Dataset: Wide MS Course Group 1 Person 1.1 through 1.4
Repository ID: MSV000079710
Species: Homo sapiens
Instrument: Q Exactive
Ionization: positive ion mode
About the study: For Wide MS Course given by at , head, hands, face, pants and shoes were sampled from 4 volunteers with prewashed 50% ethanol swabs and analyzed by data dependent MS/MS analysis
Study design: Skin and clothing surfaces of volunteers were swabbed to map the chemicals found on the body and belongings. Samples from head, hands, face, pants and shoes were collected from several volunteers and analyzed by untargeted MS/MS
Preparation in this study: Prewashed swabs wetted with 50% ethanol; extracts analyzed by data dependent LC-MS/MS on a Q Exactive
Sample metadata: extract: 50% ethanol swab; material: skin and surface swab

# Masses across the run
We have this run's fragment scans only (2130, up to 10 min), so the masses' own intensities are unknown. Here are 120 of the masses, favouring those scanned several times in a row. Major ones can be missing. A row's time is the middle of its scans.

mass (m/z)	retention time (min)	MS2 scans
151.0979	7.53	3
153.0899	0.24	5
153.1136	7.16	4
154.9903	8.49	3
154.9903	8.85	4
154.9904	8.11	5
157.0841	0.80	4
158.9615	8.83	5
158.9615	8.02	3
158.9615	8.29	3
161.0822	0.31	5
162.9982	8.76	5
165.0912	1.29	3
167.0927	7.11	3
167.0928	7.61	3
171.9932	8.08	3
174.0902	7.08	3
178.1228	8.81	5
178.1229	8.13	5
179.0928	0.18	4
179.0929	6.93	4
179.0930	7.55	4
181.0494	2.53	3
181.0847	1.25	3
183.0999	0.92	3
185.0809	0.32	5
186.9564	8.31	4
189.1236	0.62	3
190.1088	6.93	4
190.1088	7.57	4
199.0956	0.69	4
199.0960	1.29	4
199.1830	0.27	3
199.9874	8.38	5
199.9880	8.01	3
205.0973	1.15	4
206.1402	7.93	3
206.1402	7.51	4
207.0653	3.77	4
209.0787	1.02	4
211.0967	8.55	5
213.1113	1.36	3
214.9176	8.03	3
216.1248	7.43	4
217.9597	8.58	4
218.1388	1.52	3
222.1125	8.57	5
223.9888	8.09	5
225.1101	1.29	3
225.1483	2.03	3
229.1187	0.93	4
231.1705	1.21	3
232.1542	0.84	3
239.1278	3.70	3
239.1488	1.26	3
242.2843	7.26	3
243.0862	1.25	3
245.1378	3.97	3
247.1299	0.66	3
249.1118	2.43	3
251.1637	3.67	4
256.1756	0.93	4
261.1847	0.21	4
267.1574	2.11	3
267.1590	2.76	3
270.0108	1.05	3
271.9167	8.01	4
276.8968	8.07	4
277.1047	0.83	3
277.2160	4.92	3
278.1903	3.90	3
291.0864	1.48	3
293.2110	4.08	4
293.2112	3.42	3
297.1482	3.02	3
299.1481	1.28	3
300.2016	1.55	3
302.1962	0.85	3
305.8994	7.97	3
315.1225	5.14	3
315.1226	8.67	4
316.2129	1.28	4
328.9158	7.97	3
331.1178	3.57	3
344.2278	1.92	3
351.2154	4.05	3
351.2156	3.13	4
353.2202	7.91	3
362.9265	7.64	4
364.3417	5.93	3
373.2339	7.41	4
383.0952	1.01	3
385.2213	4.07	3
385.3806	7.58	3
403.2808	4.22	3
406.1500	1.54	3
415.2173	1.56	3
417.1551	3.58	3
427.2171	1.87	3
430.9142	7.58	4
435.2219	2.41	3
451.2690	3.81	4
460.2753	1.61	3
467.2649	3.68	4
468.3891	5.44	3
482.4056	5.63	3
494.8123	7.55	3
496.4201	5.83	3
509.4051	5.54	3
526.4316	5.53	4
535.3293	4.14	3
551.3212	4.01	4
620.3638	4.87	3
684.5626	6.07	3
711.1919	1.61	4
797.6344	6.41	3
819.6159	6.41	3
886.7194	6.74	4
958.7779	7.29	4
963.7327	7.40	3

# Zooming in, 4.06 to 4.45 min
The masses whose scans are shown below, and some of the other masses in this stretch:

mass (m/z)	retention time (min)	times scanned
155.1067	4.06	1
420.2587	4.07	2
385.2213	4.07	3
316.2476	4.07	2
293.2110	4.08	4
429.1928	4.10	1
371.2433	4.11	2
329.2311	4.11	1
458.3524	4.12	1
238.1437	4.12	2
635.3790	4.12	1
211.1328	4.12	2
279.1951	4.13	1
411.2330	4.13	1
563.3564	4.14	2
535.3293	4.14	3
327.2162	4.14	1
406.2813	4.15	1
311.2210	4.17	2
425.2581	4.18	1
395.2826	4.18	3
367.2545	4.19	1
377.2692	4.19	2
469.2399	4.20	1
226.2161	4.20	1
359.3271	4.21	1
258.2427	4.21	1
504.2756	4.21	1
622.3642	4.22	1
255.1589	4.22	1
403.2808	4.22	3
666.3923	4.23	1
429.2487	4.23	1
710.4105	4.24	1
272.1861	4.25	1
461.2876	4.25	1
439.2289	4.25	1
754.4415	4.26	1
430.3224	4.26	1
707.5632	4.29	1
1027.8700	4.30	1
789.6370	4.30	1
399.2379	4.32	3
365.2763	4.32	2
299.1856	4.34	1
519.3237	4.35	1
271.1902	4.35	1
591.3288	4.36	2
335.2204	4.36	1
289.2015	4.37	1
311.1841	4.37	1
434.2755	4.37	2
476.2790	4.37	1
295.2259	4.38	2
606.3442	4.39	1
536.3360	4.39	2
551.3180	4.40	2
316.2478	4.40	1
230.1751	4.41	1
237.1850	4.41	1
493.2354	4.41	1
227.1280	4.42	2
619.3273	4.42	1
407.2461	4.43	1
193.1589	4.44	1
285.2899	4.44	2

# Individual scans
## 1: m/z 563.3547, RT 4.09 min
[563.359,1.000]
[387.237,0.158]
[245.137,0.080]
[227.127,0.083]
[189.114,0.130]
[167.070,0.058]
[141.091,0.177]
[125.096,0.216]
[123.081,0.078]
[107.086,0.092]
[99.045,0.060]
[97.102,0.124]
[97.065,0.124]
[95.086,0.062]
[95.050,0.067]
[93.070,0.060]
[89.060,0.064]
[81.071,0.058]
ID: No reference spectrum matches. No formula scored well. Small ions: 125.096 C8H13O+, 123.081 C8H11O+, 107.086 C8H11+, 99.045 C5H7O2+, 97.102 C7H13+, 97.065 C6H9O+, 95.086 C7H11+, 95.050 C6H7O+, 93.070 C7H9+, 89.060 C4H9O2+, 81.071 C6H9+. Possible markers: 89.060 (polyethylene glycol unit).

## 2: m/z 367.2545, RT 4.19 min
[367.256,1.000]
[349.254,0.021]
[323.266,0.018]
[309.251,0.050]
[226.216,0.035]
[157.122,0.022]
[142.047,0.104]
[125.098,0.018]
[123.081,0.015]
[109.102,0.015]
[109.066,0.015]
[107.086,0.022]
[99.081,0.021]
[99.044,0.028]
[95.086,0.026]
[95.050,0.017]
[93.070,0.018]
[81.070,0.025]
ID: C18H36N2NaO4+; most likely C18H36N2O4 as [M+Na]+. No structure assigned. Estimated probability 0.85.
Peaks:
- 81.070: C6H9+
- 93.070: C7H9+
- 95.050: C6H7O+
- 95.086: C7H11+
- 99.044: C5H7O2+
- 99.081: C6H11O+
- 107.086: C8H11+
- 109.102: C8H13+
- 123.081: C8H11O+
- 142.047: C4H9NNaO3+
- 157.122: C9H17O2+
- 226.216: C14H28NO+
- 309.251: C16H34N2NaO2+ (C2H2O2 lost)
- 323.266: C17H36N2NaO2+ (CO2 lost)
- 367.256: C18H36N2NaO4+ (precursor)
Ranked candidates for C18H36N2O4 [M+Na]+:
- CCCCCCCCCCCC(=O)NCCN(CCO)CC(=O)O 0.45
- not listed 0.55

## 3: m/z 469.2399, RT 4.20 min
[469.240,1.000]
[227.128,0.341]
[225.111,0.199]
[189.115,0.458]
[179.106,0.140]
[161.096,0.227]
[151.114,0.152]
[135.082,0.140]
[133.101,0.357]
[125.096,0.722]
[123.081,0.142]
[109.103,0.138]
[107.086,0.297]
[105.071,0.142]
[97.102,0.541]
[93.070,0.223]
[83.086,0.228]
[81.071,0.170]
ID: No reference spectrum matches. No formula scored well. Small ions: 133.101 C10H13+, 125.096 C8H13O+, 123.081 C8H11O+, 107.086 C8H11+, 97.102 C7H13+, 93.070 C7H9+, 83.086 C6H11+.

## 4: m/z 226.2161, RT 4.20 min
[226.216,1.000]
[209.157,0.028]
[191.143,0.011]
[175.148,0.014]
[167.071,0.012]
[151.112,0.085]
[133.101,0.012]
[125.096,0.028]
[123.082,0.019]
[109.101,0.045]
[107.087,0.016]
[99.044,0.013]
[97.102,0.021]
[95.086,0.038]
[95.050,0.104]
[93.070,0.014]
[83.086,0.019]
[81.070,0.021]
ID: Tentative composition C14H28NO+. The call may need more than this one scan. Estimated probability 0.82.
Peaks:
- 81.070: C6H9+
- 83.086: C6H11+
- 93.070: C7H9+
- 95.050: C6H7O+
- 95.086: C7H11+
- 97.102: C7H13+
- 109.101: C8H13+
- 125.096: C8H13O+
- 226.216: C14H28NO+ (precursor)

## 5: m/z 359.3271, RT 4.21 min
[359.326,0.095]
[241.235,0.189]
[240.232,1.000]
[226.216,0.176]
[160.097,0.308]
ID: [M]+ of C20H43N2O3; probably CCCCCCCCCCCC(=O)NCCC[N+](C)(C)CC(O)CO or a near isomer. Estimated probability 0.72.
Peaks:
- 160.097: C7H14NO3+
- 226.216: C14H28NO+
- 240.232: C15H30NO+
- 359.326: C20H43N2O3+ (precursor)

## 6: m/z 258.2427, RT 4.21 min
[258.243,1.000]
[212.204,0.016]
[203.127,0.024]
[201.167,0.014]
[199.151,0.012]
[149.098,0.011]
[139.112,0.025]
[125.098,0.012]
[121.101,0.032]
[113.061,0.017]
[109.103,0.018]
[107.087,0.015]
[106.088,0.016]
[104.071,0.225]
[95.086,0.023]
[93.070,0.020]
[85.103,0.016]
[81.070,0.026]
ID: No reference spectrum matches. Formula candidates: C15H32NO2+, score 0.58. Top candidate: [M+H]+ of C15H31NO2. If C15H32NO2+: fragment formulas: 139.112 C9H15O+, 121.101 C9H13+, 104.071 C4H10NO2+, 95.086 C7H11+, 93.070 C7H9+, 81.070 C6H9+.

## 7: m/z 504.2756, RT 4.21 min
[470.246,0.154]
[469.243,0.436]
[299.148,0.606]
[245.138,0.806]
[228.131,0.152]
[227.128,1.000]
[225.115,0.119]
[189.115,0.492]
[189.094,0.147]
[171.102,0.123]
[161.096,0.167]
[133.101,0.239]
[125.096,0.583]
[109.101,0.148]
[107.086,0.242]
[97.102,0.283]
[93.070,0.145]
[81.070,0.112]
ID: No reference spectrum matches. No formula scored well. Small ions: 133.101 C10H13+, 125.096 C8H13O+, 109.101 C8H13+, 107.086 C8H11+, 97.102 C7H13+, 93.070 C7H9+, 81.070 C6H9+.

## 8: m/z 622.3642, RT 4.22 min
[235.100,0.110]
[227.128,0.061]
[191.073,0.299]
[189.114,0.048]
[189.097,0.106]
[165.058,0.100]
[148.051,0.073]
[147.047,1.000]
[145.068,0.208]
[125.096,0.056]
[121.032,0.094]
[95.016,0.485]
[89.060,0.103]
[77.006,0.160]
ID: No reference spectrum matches. No formula scored well. Small ions: 125.096 C8H13O+, 89.060 C4H9O2+.

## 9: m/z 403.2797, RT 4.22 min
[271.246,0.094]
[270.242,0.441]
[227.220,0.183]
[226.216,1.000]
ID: Tentative composition C20H39N2O6+. Estimated probability 0.67.
Peaks:
- 226.216: C14H28NO+
- 270.242: C16H32NO2+
Ranked candidates for C20H38N2O6 [M+H]+:
- CCCCCCCCCCCC(=O)N(CCO)CCN(CC(=O)O)CC(=O)O 0.28
- CCCCCCCCCCCC(=O)NCCN(CCOCC(=O)O)CC(=O)O 0.10
- not listed 0.62

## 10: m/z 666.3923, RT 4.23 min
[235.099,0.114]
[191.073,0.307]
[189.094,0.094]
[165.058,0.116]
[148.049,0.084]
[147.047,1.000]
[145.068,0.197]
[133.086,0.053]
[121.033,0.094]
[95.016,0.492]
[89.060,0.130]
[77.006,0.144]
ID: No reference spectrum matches. No formula scored well. Small ions: 133.086 C6H13O3+, 89.060 C4H9O2+.

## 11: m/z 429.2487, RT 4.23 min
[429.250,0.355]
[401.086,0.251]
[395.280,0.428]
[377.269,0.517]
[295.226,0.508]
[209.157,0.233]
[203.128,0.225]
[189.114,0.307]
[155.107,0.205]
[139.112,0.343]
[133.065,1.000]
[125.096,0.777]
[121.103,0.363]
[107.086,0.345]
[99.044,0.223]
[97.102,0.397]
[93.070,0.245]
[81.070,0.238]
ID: Ion formula C22H37O8+; adduct and structure open. This scan alone may not settle the call. Estimated probability 0.96.
Peaks:
- 81.070: C6H9+
- 93.070: C7H9+
- 97.102: C7H13+
- 99.044: C5H7O2+
- 107.086: C8H11+
- 125.096: C8H13O+
- 133.065: C9H9O+
- 139.112: C9H15O+
- 155.107: C9H15O2+
- 203.128: C10H19O4+
- 295.226: C18H31O3+
- 429.250: C22H37O8+ (precursor)

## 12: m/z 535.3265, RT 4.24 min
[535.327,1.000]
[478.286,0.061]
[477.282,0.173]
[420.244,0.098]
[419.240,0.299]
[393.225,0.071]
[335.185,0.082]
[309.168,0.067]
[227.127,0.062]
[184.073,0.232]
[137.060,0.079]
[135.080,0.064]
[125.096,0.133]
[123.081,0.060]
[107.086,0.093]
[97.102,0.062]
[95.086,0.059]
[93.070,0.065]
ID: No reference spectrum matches. No formula scored well. Small ions: 125.096 C8H13O+, 123.081 C8H11O+, 107.086 C8H11+, 97.102 C7H13+, 95.086 C7H11+, 93.070 C7H9+.

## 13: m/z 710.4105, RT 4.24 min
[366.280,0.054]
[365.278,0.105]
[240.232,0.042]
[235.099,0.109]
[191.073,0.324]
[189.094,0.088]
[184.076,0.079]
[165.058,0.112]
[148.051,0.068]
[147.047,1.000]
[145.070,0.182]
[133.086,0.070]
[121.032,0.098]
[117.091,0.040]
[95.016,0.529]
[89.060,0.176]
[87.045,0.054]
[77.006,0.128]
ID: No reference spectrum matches. No formula scored well. Small ions: 133.086 C6H13O3+, 89.060 C4H9O2+. Possible markers: 89.060 (polyethylene glycol unit).

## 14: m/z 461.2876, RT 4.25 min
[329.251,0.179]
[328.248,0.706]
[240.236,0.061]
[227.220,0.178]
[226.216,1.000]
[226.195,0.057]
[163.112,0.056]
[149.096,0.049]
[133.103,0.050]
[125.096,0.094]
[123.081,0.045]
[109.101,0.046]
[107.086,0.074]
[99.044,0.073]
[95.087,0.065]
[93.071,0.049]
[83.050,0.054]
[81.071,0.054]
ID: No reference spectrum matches. No formula scored well. Small ions: 163.112 C11H15O+, 125.096 C8H13O+, 107.086 C8H11+, 99.044 C5H7O2+, 83.050 C5H7O+, 81.071 C6H9+.

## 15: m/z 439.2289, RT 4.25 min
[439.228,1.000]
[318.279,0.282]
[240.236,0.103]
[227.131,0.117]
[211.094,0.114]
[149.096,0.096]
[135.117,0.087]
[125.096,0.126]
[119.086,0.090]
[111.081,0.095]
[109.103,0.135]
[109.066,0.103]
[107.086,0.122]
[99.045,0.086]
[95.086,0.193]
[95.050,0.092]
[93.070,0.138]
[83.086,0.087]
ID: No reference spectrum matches. No formula scored well. Small ions: 149.096 C10H13O+, 135.117 C10H15+, 125.096 C8H13O+, 119.086 C9H11+, 111.081 C7H11O+, 107.086 C8H11+, 99.045 C5H7O2+, 95.086 C7H11+, 95.050 C6H7O+, 93.070 C7H9+, 83.086 C6H11+.

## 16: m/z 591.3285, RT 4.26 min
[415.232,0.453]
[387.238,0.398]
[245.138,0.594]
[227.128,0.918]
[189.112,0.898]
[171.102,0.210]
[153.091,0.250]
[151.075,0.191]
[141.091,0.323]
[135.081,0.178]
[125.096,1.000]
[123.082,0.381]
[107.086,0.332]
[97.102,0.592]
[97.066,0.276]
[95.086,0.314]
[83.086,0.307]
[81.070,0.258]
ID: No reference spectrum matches. Formula candidates: C31H47N2O9+, score 0.10. Small ions: 141.091 C8H13O2+, 135.081 C9H11O+, 125.096 C8H13O+, 107.086 C8H11+, 97.102 C7H13+, 95.086 C7H11+, 83.086 C6H11+, 81.070 C6H9+.

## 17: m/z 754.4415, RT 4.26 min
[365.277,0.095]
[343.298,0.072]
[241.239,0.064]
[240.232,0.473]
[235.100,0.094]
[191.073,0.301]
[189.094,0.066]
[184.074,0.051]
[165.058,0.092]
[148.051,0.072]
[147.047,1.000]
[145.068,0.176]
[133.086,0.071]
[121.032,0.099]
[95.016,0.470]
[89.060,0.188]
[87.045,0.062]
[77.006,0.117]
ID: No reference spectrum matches. No formula scored well. Small ions: 133.086 C6H13O3+, 89.060 C4H9O2+, 87.045 C4H7O2+. Possible markers: 89.060 (polyethylene glycol unit).

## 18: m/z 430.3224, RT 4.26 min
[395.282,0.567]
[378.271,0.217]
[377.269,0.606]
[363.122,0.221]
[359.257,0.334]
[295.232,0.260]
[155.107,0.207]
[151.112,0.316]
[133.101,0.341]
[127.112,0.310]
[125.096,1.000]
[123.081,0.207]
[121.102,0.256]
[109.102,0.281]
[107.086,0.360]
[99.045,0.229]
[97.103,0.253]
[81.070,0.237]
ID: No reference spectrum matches. No formula scored well. Small ions: 155.107 C9H15O2+, 133.101 C10H13+, 127.112 C8H15O+, 125.096 C8H13O+, 123.081 C8H11O+, 121.102 C9H13+, 109.102 C8H13+, 107.086 C8H11+, 81.070 C6H9+.

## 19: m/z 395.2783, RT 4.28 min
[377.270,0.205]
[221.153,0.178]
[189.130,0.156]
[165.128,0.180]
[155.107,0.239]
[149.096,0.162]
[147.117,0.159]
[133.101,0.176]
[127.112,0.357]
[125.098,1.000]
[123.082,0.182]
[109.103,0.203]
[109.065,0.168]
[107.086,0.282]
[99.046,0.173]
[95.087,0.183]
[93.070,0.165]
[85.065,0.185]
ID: Ion formula C23H39O5+; adduct and structure open.

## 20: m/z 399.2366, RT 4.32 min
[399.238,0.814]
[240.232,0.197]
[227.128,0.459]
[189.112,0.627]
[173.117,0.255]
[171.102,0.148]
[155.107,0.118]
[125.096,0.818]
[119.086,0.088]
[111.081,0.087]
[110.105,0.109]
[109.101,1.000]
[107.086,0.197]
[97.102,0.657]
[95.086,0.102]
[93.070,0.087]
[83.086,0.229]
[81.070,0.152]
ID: C21H35O7+; most likely C21H34O7 as [M+H]+. No structure assigned. Estimated probability 0.73.
Peaks:
- 81.070: C6H9+
- 83.086: C6H11+
- 93.070: C7H9+
- 95.086: C7H11+
- 97.102: C7H13+
- 107.086: C8H11+
- 109.101: C8H13+
- 111.081: C7H11O+
- 119.086: C9H11+
- 125.096: C8H13O+
- 155.107: C9H15O2+
- 171.102: C9H15O3+
- 173.117: C9H17O3+
- 189.112: C9H17O4+
- 227.128: C12H19O4+
- 399.238: C21H35O7+ (precursor)

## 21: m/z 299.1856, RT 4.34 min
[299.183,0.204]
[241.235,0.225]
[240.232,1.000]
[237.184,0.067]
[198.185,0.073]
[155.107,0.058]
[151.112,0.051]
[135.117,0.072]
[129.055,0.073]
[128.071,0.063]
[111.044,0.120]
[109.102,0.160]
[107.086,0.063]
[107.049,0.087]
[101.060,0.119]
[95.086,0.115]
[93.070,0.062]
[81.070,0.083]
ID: Tentative composition C16H27O5+. This scan alone may not settle the call. Some main peaks are unassigned, so the spectrum may be mixed.

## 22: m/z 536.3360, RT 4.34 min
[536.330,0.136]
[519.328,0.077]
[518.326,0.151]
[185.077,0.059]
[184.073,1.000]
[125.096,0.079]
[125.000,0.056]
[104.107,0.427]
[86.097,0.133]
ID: Tentatively the lipid LPC 18:2;O (C26H50NO8P, [M+H]+). Estimated probability 0.81.
Peaks:
- 86.097: C5H12N+
- 104.107: C5H14NO+
- 125.000: C2H6O4P+
- 125.096: C8H13O+
- 184.073: C5H15NO4P+
- 518.326: C26H49NO7P+ (H2O lost)
- 536.330: C26H51NO8P+ (precursor)

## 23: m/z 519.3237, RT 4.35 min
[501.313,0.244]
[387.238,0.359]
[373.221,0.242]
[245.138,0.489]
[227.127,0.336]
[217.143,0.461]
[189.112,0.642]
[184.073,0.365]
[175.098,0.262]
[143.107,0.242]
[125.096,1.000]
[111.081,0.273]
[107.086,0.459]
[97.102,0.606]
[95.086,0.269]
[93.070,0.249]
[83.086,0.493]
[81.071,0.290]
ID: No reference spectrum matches. No formula scored well. Losses from the precursor: H2O to 501.313. Small ions: 143.107 C8H15O2+, 125.096 C8H13O+, 111.081 C7H11O+, 107.086 C8H11+, 97.102 C7H13+, 95.086 C7H11+, 93.070 C7H9+, 83.086 C6H11+, 81.071 C6H9+.

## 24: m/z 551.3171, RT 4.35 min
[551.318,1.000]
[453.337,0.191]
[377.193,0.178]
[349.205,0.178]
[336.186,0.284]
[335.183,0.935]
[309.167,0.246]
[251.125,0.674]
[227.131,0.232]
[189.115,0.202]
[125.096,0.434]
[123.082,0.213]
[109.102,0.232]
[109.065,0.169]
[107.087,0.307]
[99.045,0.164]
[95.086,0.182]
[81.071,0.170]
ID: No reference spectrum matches. No formula scored well. Small ions: 125.096 C8H13O+, 109.102 C8H13+, 109.065 C7H9O+, 99.045 C5H7O2+, 95.086 C7H11+.

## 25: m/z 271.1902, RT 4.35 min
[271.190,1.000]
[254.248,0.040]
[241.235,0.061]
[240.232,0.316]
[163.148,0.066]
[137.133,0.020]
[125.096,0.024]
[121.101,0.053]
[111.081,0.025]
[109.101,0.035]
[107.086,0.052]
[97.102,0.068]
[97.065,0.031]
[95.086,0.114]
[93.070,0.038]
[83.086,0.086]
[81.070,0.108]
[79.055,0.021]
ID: Ion formula C15H27O4+; adduct and structure open. Estimated probability 0.99.
Peaks:
- 79.055: C6H7+
- 81.070: C6H9+
- 83.086: C6H11+
- 93.070: C7H9+
- 95.086: C7H11+
- 97.065: C6H9O+
- 97.102: C7H13+
- 107.086: C8H11+
- 109.101: C8H13+
- 111.081: C7H11O+
- 121.101: C9H13+
- 125.096: C8H13O+
- 137.133: C10H17+
- 163.148: C12H19+
- 271.190: C15H27O4+ (precursor)

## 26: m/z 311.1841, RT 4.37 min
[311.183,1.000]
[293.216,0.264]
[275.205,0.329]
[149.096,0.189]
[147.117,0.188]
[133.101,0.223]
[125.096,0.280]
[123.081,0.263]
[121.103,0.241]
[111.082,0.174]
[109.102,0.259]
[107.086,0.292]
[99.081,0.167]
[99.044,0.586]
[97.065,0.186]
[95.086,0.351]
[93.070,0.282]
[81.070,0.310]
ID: Tentative composition C15H28NaO5+. This ion alone may not settle the call. Estimated probability 0.54.
Peaks:
- 81.070: C6H9+
- 93.070: C7H9+
- 95.086: C7H11+
- 97.065: C6H9O+
- 99.044: C5H7O2+
- 99.081: C6H11O+
- 107.086: C8H11+
- 109.102: C8H13+
- 123.081: C8H11O+
- 125.096: C8H13O+
- 133.101: C10H13+
- 147.117: C11H15+
- 149.096: C10H13O+
- 311.183: C15H28NaO5+ (precursor)

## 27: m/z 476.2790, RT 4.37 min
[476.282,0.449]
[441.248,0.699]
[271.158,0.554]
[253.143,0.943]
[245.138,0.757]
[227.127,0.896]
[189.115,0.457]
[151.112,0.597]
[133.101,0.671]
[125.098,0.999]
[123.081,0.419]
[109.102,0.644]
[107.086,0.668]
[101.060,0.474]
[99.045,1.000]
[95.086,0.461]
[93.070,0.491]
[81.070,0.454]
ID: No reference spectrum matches. No formula scored well. Small ions: 133.101 C10H13+, 123.081 C8H11O+, 109.102 C8H13+, 107.086 C8H11+, 101.060 C5H9O2+, 99.045 C5H7O2+, 95.086 C7H11+, 93.070 C7H9+, 81.070 C6H9+.

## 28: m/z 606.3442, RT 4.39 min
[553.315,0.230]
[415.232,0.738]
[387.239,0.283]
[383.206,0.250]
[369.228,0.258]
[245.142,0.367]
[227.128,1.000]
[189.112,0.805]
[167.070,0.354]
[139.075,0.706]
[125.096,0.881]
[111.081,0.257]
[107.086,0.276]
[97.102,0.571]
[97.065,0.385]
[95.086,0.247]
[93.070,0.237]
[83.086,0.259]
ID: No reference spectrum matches. Formula candidates: C36H48NO7+, score 0.16. Small ions: 125.096 C8H13O+, 111.081 C7H11O+, 107.086 C8H11+, 97.102 C7H13+, 97.065 C6H9O+, 95.086 C7H11+, 93.070 C7H9+, 83.086 C6H11+.

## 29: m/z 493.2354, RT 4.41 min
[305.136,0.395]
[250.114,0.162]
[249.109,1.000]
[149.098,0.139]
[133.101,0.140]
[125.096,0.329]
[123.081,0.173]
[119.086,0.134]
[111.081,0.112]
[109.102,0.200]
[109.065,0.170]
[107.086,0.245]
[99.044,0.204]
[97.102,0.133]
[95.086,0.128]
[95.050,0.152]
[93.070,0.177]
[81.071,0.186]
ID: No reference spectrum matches. No formula scored well. Small ions: 133.101 C10H13+, 125.096 C8H13O+, 123.081 C8H11O+, 119.086 C9H11+, 111.081 C7H11O+, 109.102 C8H13+, 109.065 C7H9O+, 107.086 C8H11+, 99.044 C5H7O2+, 97.102 C7H13+, 95.086 C7H11+, 95.050 C6H7O+, 93.070 C7H9+, 81.071 C6H9+.

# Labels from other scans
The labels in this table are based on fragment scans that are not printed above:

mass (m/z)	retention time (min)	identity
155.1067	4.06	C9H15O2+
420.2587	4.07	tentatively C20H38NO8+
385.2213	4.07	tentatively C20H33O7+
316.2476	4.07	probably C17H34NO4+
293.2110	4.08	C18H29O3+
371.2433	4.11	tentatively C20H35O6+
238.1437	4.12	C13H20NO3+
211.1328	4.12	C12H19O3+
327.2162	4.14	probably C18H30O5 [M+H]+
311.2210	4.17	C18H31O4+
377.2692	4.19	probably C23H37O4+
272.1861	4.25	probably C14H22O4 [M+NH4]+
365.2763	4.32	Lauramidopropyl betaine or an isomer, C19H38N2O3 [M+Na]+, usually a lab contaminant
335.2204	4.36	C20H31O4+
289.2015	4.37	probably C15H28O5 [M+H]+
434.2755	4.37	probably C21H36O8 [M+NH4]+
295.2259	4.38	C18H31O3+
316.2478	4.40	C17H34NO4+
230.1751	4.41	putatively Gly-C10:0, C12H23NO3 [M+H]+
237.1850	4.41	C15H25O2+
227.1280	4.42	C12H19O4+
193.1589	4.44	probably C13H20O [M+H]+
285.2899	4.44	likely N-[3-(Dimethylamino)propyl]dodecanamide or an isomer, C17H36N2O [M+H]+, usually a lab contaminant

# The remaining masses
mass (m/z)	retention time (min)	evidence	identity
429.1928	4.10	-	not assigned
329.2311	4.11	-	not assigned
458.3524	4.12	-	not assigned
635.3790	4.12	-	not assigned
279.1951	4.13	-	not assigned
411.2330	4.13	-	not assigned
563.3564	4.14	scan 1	not assigned
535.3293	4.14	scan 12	not assigned
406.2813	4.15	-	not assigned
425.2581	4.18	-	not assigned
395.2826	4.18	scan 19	probably C23H39O5+
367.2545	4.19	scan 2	probably C18H36N2O4 [M+Na]+
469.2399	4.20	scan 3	not assigned
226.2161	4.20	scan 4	tentatively C14H28NO+
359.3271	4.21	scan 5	likely CCCCCCCCCCCC(=O)NCCC[N+](C)(C)CC(O)CO or an isomer, C20H43N2O3 [M]+, usually a lab contaminant
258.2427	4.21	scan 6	not assigned
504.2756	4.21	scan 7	not assigned
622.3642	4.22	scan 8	not assigned
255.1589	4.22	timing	probably [M+H]+ of the molecule that gives 272.1861 (C14H22O4)
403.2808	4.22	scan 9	tentatively C20H39N2O6+
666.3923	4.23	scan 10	not assigned
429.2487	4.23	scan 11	probably C22H37O8+
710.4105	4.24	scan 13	not assigned
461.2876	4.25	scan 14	not assigned
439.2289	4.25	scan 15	not assigned
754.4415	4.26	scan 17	not assigned
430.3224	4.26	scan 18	not assigned
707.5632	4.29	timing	probably [2M+Na]+ of the molecule that gives 365.2763 (Lauramidopropyl betaine or an isomer), usually a lab contaminant
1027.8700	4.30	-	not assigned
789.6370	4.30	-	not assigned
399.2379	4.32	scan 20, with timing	probably [M+H-H2O]+ of the molecule that gives 434.2755 (C21H36O8)
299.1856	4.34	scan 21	tentatively C16H27O5+ (the spectrum may be mixed)
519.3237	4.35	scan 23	not assigned
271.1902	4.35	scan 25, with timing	probably [M+H-H2O]+ of the molecule that gives 289.2015 (C15H28O5)
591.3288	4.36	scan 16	not assigned
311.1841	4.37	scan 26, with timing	probably [M+Na]+ of the molecule that gives 289.2015 (C15H28O5)
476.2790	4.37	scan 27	not assigned
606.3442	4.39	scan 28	not assigned
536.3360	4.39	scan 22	tentatively LPC 18:2;O, C26H50NO8P [M+H]+
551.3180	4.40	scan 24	not assigned
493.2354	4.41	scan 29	not assigned
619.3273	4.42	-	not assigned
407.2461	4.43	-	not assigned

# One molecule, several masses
- At 4.25 min, 2 masses probably come from one molecule, C14H22O4: 272.1861 [M+NH4]+ and 255.1589 [M+H]+.
- At 4.32 min, 2 masses probably come from one molecule, Lauramidopropyl betaine or an isomer (C19H38N2O3), usually a lab contaminant: 365.2763 [M+Na]+ and 707.5632 [2M+Na]+.
- At 4.37 min, 3 masses probably come from one molecule, C15H28O5: 289.2015 [M+H]+, 311.1841 [M+Na]+ and 271.1902 [M+H-H2O]+.
- At 4.37 min, 2 masses probably come from one molecule, C21H36O8: 434.2755 [M+NH4]+ and 399.2379 [M+H-H2O]+.